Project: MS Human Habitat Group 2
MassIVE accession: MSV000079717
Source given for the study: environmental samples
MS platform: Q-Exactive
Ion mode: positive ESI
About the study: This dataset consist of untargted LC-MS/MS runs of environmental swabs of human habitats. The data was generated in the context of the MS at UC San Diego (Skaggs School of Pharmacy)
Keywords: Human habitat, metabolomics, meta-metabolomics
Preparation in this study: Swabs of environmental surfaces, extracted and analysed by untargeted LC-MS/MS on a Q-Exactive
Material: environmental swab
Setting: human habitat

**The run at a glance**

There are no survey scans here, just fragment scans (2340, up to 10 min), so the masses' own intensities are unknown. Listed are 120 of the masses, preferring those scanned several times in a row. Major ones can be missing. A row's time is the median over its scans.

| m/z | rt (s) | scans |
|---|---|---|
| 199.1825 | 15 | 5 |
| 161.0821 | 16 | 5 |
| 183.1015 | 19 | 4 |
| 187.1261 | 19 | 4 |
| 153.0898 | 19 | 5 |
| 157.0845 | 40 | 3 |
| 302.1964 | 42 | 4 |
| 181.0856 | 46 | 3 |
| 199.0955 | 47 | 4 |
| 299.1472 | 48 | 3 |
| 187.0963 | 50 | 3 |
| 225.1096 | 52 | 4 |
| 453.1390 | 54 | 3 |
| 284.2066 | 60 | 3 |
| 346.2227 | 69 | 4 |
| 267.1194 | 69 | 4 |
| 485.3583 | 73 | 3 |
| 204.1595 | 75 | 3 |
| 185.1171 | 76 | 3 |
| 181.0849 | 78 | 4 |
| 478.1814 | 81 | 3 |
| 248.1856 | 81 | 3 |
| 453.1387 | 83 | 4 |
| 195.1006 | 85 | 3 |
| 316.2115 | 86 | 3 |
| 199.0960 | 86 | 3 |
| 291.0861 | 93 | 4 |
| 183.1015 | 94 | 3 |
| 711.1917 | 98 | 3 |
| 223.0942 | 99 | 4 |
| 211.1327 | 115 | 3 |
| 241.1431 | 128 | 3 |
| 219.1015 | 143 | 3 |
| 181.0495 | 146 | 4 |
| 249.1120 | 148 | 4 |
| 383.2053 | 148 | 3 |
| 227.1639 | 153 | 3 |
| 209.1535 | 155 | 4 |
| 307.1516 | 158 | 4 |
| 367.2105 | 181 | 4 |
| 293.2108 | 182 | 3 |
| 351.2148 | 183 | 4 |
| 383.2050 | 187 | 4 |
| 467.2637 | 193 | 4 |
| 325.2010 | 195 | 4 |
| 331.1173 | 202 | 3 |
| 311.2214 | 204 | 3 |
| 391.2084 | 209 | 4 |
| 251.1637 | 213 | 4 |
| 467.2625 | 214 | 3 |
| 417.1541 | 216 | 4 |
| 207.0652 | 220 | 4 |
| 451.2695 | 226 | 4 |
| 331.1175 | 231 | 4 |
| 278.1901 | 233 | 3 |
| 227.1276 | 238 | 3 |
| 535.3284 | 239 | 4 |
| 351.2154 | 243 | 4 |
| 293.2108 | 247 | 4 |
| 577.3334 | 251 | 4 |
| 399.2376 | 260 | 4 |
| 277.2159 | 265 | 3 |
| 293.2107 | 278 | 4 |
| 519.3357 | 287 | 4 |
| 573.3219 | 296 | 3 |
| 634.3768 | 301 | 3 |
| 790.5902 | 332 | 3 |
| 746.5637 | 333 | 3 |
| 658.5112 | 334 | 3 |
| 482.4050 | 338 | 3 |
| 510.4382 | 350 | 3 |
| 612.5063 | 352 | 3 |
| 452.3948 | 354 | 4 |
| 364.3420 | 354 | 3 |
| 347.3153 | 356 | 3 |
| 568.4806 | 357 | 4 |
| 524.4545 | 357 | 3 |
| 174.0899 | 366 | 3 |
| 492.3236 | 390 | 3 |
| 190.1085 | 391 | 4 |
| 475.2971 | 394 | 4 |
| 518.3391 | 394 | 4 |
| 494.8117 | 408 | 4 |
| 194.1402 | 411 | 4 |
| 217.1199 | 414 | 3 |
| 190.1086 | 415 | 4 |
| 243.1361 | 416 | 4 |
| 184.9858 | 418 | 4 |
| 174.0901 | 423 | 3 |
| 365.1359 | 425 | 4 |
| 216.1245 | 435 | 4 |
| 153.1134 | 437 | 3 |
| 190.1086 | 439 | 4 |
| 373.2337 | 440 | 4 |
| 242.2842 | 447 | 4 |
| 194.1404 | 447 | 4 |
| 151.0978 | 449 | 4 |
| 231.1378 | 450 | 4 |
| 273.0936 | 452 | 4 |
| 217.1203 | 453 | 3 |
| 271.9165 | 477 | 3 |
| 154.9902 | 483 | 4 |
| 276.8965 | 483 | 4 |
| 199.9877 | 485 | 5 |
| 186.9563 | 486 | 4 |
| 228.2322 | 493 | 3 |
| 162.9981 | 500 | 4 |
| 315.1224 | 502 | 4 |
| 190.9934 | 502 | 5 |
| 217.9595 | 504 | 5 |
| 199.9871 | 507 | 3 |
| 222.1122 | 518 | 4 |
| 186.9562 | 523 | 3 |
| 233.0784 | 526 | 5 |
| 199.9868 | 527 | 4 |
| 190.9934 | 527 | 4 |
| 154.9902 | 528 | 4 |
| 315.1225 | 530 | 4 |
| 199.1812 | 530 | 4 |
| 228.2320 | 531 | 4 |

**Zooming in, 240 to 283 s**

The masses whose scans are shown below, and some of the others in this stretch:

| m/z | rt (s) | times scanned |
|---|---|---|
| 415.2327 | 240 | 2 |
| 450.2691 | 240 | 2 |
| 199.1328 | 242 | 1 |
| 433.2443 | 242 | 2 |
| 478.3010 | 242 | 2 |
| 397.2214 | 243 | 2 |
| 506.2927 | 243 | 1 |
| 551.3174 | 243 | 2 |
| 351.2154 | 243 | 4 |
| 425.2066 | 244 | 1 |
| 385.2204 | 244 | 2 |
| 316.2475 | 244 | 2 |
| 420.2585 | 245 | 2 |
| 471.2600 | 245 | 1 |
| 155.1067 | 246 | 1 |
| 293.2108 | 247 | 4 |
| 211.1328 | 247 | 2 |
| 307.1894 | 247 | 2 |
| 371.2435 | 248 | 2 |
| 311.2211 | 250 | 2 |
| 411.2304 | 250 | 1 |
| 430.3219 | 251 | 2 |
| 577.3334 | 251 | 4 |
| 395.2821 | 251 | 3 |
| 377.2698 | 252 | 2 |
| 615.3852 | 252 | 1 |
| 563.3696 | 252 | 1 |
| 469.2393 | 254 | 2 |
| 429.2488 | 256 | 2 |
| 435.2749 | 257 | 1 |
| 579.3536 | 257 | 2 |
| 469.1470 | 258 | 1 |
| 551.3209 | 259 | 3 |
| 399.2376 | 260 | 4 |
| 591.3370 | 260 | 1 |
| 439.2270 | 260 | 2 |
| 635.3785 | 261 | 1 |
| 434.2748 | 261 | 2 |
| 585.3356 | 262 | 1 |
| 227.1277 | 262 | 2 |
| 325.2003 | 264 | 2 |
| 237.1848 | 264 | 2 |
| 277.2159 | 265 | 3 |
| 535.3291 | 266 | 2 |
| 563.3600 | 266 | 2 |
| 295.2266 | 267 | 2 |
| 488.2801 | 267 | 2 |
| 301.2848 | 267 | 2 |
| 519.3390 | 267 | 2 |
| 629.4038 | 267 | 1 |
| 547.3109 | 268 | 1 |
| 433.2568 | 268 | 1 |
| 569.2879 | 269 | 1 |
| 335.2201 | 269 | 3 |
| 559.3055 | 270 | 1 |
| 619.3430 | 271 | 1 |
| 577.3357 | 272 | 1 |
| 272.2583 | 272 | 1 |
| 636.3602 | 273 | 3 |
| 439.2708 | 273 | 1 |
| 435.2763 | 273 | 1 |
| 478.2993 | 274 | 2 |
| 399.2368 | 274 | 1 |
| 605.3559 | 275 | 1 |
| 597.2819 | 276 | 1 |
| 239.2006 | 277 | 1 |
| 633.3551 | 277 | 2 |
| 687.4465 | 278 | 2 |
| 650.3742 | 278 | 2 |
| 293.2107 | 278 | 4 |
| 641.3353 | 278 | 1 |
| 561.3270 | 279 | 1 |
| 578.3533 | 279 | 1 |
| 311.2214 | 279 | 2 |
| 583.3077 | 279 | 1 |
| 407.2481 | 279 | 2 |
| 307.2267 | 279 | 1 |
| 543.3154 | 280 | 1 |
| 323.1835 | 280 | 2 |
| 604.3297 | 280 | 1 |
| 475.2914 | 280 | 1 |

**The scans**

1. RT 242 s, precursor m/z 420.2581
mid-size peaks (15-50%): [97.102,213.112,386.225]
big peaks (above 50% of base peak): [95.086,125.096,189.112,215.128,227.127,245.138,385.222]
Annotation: Best ion formula, uncertain: C20H38NO8+.
Annotated peaks:
- 385.222 = C20H33O7+ loss of H2O + NH3
- 245.138 = C12H21O5+
- 227.127 = C12H19O4+
- 215.128 = C11H19O4+
- 213.112 = C11H17O4+
- 189.112 = C9H17O4+
- 97.102 = C7H13+
- 95.086 = C7H11+

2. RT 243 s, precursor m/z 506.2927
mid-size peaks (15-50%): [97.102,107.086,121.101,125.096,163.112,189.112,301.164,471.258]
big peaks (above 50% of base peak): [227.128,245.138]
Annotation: Best ion formula, uncertain: C24H44NO10+.
Annotated peaks:
- 471.258 = C24H39O9+ loss of H2O + NH3
- 301.164 = C15H25O6+
- 245.138 = C12H21O5+
- 227.128 = C12H19O4+
- 189.112 = C9H17O4+
- 163.112 = C11H15O+
- 121.101 = C9H13+
- 107.086 = C8H11+
- 97.102 = C7H13+

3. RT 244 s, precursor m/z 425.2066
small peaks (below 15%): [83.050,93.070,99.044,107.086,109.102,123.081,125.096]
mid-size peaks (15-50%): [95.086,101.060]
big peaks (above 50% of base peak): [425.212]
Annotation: Small ions: 109.102 C8H13+, 107.086 C8H11+, 101.060 C5H9O2+, 99.044 C5H7O2+, 95.086 C7H11+, 93.070 C7H9+, 83.050 C5H7O+.

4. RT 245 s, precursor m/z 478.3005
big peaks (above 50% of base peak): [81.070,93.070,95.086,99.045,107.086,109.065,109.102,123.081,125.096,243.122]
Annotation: Best ion formula, uncertain: C23H44NO9+.
Annotated peaks:
- 243.122 = C12H19O5+
- 109.102 = C8H13+
- 109.065 = C7H9O+
- 107.086 = C8H11+
- 99.045 = C5H7O2+
- 95.086 = C7H11+
- 93.070 = C7H9+
- 81.070 = C6H9+

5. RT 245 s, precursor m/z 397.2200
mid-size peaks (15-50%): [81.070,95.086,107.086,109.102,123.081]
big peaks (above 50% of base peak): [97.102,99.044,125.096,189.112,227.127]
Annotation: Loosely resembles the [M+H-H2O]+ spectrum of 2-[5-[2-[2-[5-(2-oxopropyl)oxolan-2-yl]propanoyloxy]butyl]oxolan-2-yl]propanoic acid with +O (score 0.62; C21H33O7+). Formula candidates: C21H33O7+ 0.14; C19H34NaO7+ 0.09. Small ions: 109.102 C8H13+, 107.086 C8H11+, 99.044 C5H7O2+, 97.102 C7H13+, 95.086 C7H11+, 81.070 C6H9+.

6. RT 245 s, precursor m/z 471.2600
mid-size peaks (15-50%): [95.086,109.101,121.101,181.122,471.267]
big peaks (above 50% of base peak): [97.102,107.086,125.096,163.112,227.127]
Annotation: Likely formula C24H38O9 ([M+H]+, ion C24H39O9+).
Annotated peaks:
- 227.127 = C12H19O4+
- 181.122 = C11H17O2+
- 163.112 = C11H15O+
- 121.101 = C9H13+
- 109.101 = C8H13+
- 107.086 = C8H11+
- 97.102 = C7H13+
- 95.086 = C7H11+

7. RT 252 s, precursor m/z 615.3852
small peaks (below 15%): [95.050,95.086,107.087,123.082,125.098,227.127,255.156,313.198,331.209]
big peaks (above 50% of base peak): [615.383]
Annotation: Small ions: 95.086 C7H11+, 95.050 C6H7O+.

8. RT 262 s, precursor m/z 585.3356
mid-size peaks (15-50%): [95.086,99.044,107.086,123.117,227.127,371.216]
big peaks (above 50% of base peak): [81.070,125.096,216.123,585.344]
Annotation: Small ions: 123.117 C9H15+, 107.086 C8H11+, 99.044 C5H7O2+, 95.086 C7H11+, 81.070 C6H9+.

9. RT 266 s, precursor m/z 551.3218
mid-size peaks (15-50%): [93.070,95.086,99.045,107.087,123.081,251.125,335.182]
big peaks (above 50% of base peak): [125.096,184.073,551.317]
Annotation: Small ions: 99.045 C5H7O2+, 95.086 C7H11+, 93.070 C7H9+.

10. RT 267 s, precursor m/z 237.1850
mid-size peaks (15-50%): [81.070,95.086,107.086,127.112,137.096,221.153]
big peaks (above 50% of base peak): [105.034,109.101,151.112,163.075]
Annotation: Likely formula C15H24O2 ([M+H]+, ion C15H25O2+).
Candidates for C15H24O2 [M+H]+, with the chance of each:
- 0.17 Geranyl tiglate, CC=C(C)C(=O)OCC=C(C)CCC=C(C)C
- 0.05 3-methylbuta-1,3-dienyl 3,7-dimethyloct-6-enoate, C=C(C)C=COC(=O)CC(C)CCC=C(C)C
- 0.03 3,7-dimethylocta-2,4,6-trienyl 3-methylbutanoate, CC(C)=CC=CC(C)=CCOC(=O)CC(C)C
- 0.75 not listed
Annotated peaks:
- 221.153 = C14H21O2+ loss of CH4
- 151.112 = C10H15O+ loss of C5H10O
- 137.096 = C9H13O+
- 127.112 = C8H15O+
- 109.101 = C8H13+
- 107.086 = C8H11+
- 105.034 = C7H5O+
- 95.086 = C7H11+
- 81.070 = C6H9+

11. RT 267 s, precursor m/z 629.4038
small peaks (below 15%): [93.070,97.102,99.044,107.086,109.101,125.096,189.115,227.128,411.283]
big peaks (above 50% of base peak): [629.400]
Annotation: Small ions: 109.101 C8H13+, 107.086 C8H11+, 99.044 C5H7O2+, 97.102 C7H13+, 93.070 C7H9+.

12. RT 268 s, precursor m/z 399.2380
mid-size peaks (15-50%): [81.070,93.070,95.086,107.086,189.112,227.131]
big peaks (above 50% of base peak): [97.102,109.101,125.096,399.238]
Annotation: Likely formula C21H34O7 ([M+H]+, ion C21H35O7+).
Annotated peaks:
- 399.238 = C21H35O7+ precursor
- 189.112 = C9H17O4+
- 109.101 = C8H13+
- 107.086 = C8H11+
- 97.102 = C7H13+
- 95.086 = C7H11+
- 93.070 = C7H9+
- 81.070 = C6H9+

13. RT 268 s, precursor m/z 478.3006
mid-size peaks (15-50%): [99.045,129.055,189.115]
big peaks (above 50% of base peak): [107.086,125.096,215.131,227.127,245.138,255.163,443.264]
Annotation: Ion formula C23H44NO9+; adduct and structure open. A better scan would help confirm this.
Annotated peaks:
- 443.264 = C23H39O8+ loss of H2O + NH3
- 255.163 = C17H21NO+•
- 245.138 = C12H21O5+
- 227.127 = C12H19O4+
- 215.131 = C14H17NO+•
- 189.115 = C12H15NO+•
- 129.055 = C6H9O3+
- 107.086 = C8H11+
- 99.045 = C5H7O2+

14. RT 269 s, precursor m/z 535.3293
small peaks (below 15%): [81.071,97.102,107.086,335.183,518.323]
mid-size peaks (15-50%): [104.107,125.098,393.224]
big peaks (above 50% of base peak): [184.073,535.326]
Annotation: Small ions: 107.086 C8H11+, 104.107 C5H14NO+, 97.102 C7H13+, 81.071 C6H9+.

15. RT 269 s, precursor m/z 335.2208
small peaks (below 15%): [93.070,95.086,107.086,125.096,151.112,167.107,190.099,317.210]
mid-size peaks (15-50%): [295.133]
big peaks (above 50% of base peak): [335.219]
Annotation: Losses from the precursor: H2O to 317.210. Small ions: 151.112 C10H15O+, 107.086 C8H11+, 95.086 C7H11+, 93.070 C7H9+.

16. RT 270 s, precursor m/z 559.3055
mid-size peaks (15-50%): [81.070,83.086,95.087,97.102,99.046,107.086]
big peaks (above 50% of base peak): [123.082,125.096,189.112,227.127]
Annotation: Small ions: 107.086 C8H11+, 97.102 C7H13+, 83.086 C6H11+, 81.070 C6H9+.

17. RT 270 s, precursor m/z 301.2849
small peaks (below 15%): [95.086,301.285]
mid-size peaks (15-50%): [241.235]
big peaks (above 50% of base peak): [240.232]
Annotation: Likely lauramidopropyl dimethylamine oxide, CCCCCCCCCCCC(=O)NCCC[N+](C)(C)[O-] or a close isomer (C17H36N2O2, [M+H]+).
Annotated peaks:
- 301.285 = C17H37N2O2+ precursor
- 240.232 = C15H30NO+ loss of C2H7NO
- 95.086 = C7H11+

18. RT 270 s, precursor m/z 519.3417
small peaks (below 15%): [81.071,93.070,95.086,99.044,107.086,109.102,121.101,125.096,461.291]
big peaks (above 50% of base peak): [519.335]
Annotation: Formula candidates: C29H47N2O6+ 0.86. Under C29H47N2O6+: assigned product ions: 461.291 C27H41O6+, 121.101 C9H13+, 109.102 C8H13+, 107.086 C8H11+, 99.044 C5H7O2+, 95.086 C7H11+, 93.070 C7H9+, 81.071 C6H9+.

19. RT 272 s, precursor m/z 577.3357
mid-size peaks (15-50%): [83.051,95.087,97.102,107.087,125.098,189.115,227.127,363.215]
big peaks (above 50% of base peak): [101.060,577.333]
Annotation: Small ions: 101.060 C5H9O2+, 97.102 C7H13+.

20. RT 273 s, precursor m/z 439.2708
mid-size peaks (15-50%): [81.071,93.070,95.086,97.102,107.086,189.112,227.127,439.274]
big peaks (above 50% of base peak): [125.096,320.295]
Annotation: Small ions: 107.086 C8H11+, 97.102 C7H13+, 95.086 C7H11+, 93.070 C7H9+, 81.071 C6H9+.

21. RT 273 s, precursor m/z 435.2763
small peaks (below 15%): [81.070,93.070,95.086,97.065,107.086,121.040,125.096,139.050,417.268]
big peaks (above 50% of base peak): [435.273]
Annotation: Formula candidates: C24H40N2O3P+ 0.22; C25H40ClN2O2+ 0.14. Losses from the precursor: H2O to 417.268. Small ions: 139.050 C6H7N2O2+, 107.086 C8H11+, 97.065 C6H9O+, 95.086 C7H11+, 93.070 C7H9+, 81.070 C6H9+.

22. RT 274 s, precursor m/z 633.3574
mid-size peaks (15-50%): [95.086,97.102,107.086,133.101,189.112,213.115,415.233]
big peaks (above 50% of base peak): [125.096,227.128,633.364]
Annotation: Small ions: 133.101 C10H13+, 107.086 C8H11+, 97.102 C7H13+, 95.086 C7H11+.

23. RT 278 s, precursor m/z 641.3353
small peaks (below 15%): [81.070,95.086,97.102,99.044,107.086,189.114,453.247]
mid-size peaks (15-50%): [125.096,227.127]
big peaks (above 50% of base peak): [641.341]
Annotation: Small ions: 107.086 C8H11+, 99.044 C5H7O2+, 97.102 C7H13+, 95.086 C7H11+, 81.070 C6H9+.

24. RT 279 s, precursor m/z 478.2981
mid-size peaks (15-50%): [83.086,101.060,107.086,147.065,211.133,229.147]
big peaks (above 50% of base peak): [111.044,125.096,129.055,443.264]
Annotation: Best ion formula, uncertain: C23H44NO9+. A better scan would help confirm this.
Annotated peaks:
- 443.264 = C23H39O8+ loss of H2O + NH3
- 229.147 = C15H19NO+•
- 211.133 = C12H19O3+
- 147.065 = C6H11O4+
- 129.055 = C6H9O3+
- 111.044 = C6H7O2+
- 107.086 = C8H11+
- 101.060 = C5H9O2+
- 83.086 = C6H11+

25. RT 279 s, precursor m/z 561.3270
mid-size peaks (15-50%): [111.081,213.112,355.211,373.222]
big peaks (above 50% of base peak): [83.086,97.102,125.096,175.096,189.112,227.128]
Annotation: Best ion formula, uncertain: C28H49O11+.
Annotated peaks:
- 373.222 = C19H33O7+
- 355.211 = C19H31O6+
- 227.128 = C12H19O4+
- 213.112 = C11H17O4+
- 189.112 = C9H17O4+
- 175.096 = C8H15O4+
- 111.081 = C7H11O+
- 97.102 = C7H13+
- 83.086 = C6H11+

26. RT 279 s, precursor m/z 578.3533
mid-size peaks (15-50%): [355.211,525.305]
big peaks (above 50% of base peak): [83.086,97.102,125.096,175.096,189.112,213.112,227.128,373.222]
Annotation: Best ion formula, uncertain: C28H52NO11+.
Annotated peaks:
- 525.305 = C28H45O9+ loss of 2 H2O + NH3
- 373.222 = C19H33O7+
- 355.211 = C19H31O6+
- 227.128 = C12H19O4+
- 213.112 = C11H17O4+
- 189.112 = C9H17O4+
- 175.096 = C8H15O4+
- 97.102 = C7H13+
- 83.086 = C6H11+

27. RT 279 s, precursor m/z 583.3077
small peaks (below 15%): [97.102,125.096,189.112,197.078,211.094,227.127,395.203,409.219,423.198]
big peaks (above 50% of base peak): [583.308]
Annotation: Best ion formula, uncertain: C28H48NaO11+.
Annotated peaks:
- 583.308 = C28H48NaO11+ precursor
- 423.198 = C20H32NaO8+
- 409.219 = C20H34NaO7+
- 395.203 = C19H32NaO7+
- 227.127 = C12H19O4+
- 211.094 = C9H16NaO4+
- 197.078 = C8H14NaO4+
- 189.112 = C9H17O4+
- 97.102 = C7H13+

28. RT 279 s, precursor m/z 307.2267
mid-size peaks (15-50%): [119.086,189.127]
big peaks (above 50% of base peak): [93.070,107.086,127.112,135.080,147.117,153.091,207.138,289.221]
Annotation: Likely formula C19H30O3 ([M+H]+, ion C19H31O3+).
Annotated peaks:
- 207.138 = C13H19O2+
- 189.127 = C13H17O+
- 153.091 = C9H13O2+
- 147.117 = C11H15+
- 127.112 = C8H15O+
- 119.086 = C9H11+
- 107.086 = C8H11+
- 93.070 = C7H9+

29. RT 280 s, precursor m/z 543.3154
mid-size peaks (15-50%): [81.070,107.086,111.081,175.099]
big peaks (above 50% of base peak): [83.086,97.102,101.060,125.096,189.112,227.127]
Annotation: Best ion formula, uncertain: C28H47O10+.
Annotated peaks:
- 227.127 = C12H19O4+
- 189.112 = C9H17O4+
- 111.081 = C7H11O+
- 107.086 = C8H11+
- 101.060 = C5H9O2+
- 97.102 = C7H13+
- 83.086 = C6H11+
- 81.070 = C6H9+

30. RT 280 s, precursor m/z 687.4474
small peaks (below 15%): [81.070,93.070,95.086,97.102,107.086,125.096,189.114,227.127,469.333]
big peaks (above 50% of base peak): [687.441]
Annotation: Small ions: 107.086 C8H11+, 97.102 C7H13+, 95.086 C7H11+, 93.070 C7H9+, 81.070 C6H9+.

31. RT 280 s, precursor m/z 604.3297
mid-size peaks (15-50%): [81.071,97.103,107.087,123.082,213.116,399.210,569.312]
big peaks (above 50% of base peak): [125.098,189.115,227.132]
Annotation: No annotation.

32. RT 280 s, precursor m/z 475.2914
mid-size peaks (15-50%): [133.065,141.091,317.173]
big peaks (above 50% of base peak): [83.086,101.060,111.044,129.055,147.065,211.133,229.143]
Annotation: Best ion formula, uncertain: C24H43O9+. This ion alone may not settle the call.
Annotated peaks:
- 229.143 = C12H21O4+
- 211.133 = C12H19O3+
- 147.065 = C6H11O4+
- 141.091 = C8H13O2+
- 133.065 = C9H9O+
- 129.055 = C6H9O3+
- 111.044 = C6H7O2+
- 101.060 = C5H9O2+
- 83.086 = C6H11+

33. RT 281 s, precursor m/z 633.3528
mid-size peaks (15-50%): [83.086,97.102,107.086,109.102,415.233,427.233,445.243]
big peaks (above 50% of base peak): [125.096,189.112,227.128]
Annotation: Small ions: 109.102 C8H13+, 107.086 C8H11+, 97.102 C7H13+, 83.086 C6H11+.

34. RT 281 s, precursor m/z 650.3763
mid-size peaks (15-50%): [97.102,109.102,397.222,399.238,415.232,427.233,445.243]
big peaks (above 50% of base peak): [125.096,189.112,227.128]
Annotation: Best ion formula, uncertain: C31H56NO13+.
Annotated peaks:
- 445.243 = C22H37O9+
- 427.233 = C22H35O8+
- 415.232 = C21H35O8+
- 399.238 = C21H35O7+
- 397.222 = C21H33O7+
- 227.128 = C12H19O4+
- 189.112 = C9H17O4+
- 109.102 = C8H13+
- 97.102 = C7H13+

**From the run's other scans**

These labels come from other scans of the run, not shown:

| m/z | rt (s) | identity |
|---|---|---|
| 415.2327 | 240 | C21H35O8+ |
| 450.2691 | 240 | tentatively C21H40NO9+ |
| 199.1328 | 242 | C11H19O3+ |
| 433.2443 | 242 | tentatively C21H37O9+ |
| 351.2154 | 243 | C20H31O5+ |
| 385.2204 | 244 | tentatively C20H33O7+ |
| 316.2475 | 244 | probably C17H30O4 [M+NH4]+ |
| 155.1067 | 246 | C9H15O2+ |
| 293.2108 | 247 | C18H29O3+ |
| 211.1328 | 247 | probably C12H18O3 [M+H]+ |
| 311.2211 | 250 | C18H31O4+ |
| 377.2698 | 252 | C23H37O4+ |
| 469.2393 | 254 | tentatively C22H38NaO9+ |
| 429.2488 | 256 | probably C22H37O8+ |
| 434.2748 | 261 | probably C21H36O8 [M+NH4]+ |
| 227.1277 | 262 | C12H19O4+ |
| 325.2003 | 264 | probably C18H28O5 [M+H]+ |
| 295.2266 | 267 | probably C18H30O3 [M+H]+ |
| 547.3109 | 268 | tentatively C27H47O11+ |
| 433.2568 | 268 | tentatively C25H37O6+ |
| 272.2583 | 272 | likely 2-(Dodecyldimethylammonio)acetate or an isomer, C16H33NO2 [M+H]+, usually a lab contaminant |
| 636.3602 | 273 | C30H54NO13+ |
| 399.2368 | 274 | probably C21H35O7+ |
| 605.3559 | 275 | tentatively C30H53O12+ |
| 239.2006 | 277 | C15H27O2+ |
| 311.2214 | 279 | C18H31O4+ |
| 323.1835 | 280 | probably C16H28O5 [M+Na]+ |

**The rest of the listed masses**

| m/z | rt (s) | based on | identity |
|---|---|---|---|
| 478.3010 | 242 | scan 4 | tentatively C23H44NO9+ |
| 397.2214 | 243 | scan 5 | unassigned |
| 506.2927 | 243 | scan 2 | tentatively C24H44NO10+ |
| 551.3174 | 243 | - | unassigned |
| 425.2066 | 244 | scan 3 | unassigned |
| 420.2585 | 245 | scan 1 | tentatively C20H38NO8+ |
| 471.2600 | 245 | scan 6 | probably C24H38O9 [M+H]+ |
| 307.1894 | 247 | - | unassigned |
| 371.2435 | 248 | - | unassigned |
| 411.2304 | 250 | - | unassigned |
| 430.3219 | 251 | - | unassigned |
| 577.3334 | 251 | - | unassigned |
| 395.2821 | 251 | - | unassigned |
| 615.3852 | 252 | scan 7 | unassigned |
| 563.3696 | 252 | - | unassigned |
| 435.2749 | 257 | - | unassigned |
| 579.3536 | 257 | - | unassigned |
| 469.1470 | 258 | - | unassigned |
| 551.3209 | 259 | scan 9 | unassigned |
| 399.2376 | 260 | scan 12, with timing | probably [M+H-H2O]+ of the molecule that gives 434.2748 (C21H36O8) |
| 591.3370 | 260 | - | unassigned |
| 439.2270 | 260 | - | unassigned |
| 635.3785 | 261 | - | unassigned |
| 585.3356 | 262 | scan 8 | unassigned |
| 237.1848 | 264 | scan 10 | probably C15H24O2 [M+H]+ |
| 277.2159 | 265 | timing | probably [M+H-H2O]+ of the molecule that gives 295.2266 (C18H30O3) |
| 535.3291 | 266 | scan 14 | unassigned |
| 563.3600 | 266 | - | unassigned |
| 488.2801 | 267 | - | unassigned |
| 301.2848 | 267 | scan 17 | likely lauramidopropyl dimethylamine oxide or an isomer, C17H36N2O2 [M+H]+, usually a lab contaminant |
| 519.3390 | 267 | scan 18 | unassigned |
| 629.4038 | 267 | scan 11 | unassigned |
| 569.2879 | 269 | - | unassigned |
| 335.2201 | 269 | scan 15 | unassigned |
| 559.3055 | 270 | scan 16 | unassigned |
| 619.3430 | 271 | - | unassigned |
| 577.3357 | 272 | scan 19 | unassigned |
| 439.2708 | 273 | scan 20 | unassigned |
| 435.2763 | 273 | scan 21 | unassigned |
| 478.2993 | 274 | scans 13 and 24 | probably C23H44NO9+ |
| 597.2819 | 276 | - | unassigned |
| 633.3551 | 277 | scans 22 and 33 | unassigned |
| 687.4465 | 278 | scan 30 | unassigned |
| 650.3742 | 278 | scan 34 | tentatively C31H56NO13+ |
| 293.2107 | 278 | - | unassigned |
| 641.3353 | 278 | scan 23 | unassigned |
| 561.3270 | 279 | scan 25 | tentatively C28H49O11+ |
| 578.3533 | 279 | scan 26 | tentatively C28H52NO11+ |
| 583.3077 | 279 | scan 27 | tentatively C28H48NaO11+ |
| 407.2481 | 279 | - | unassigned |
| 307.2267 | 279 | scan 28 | probably C19H30O3 [M+H]+ |
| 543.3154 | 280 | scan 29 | tentatively C28H47O10+ |
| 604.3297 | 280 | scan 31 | unassigned |
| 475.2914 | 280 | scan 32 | tentatively C24H43O9+ |

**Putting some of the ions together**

- At 261 s, 2 masses probably come from one molecule, C21H36O8: 434.2748 [M+NH4]+ and 399.2376 [M+H-H2O]+.
- At 267 s, 2 masses probably come from one molecule, C18H30O3: 295.2266 [M+H]+ and 277.2159 [M+H-H2O]+.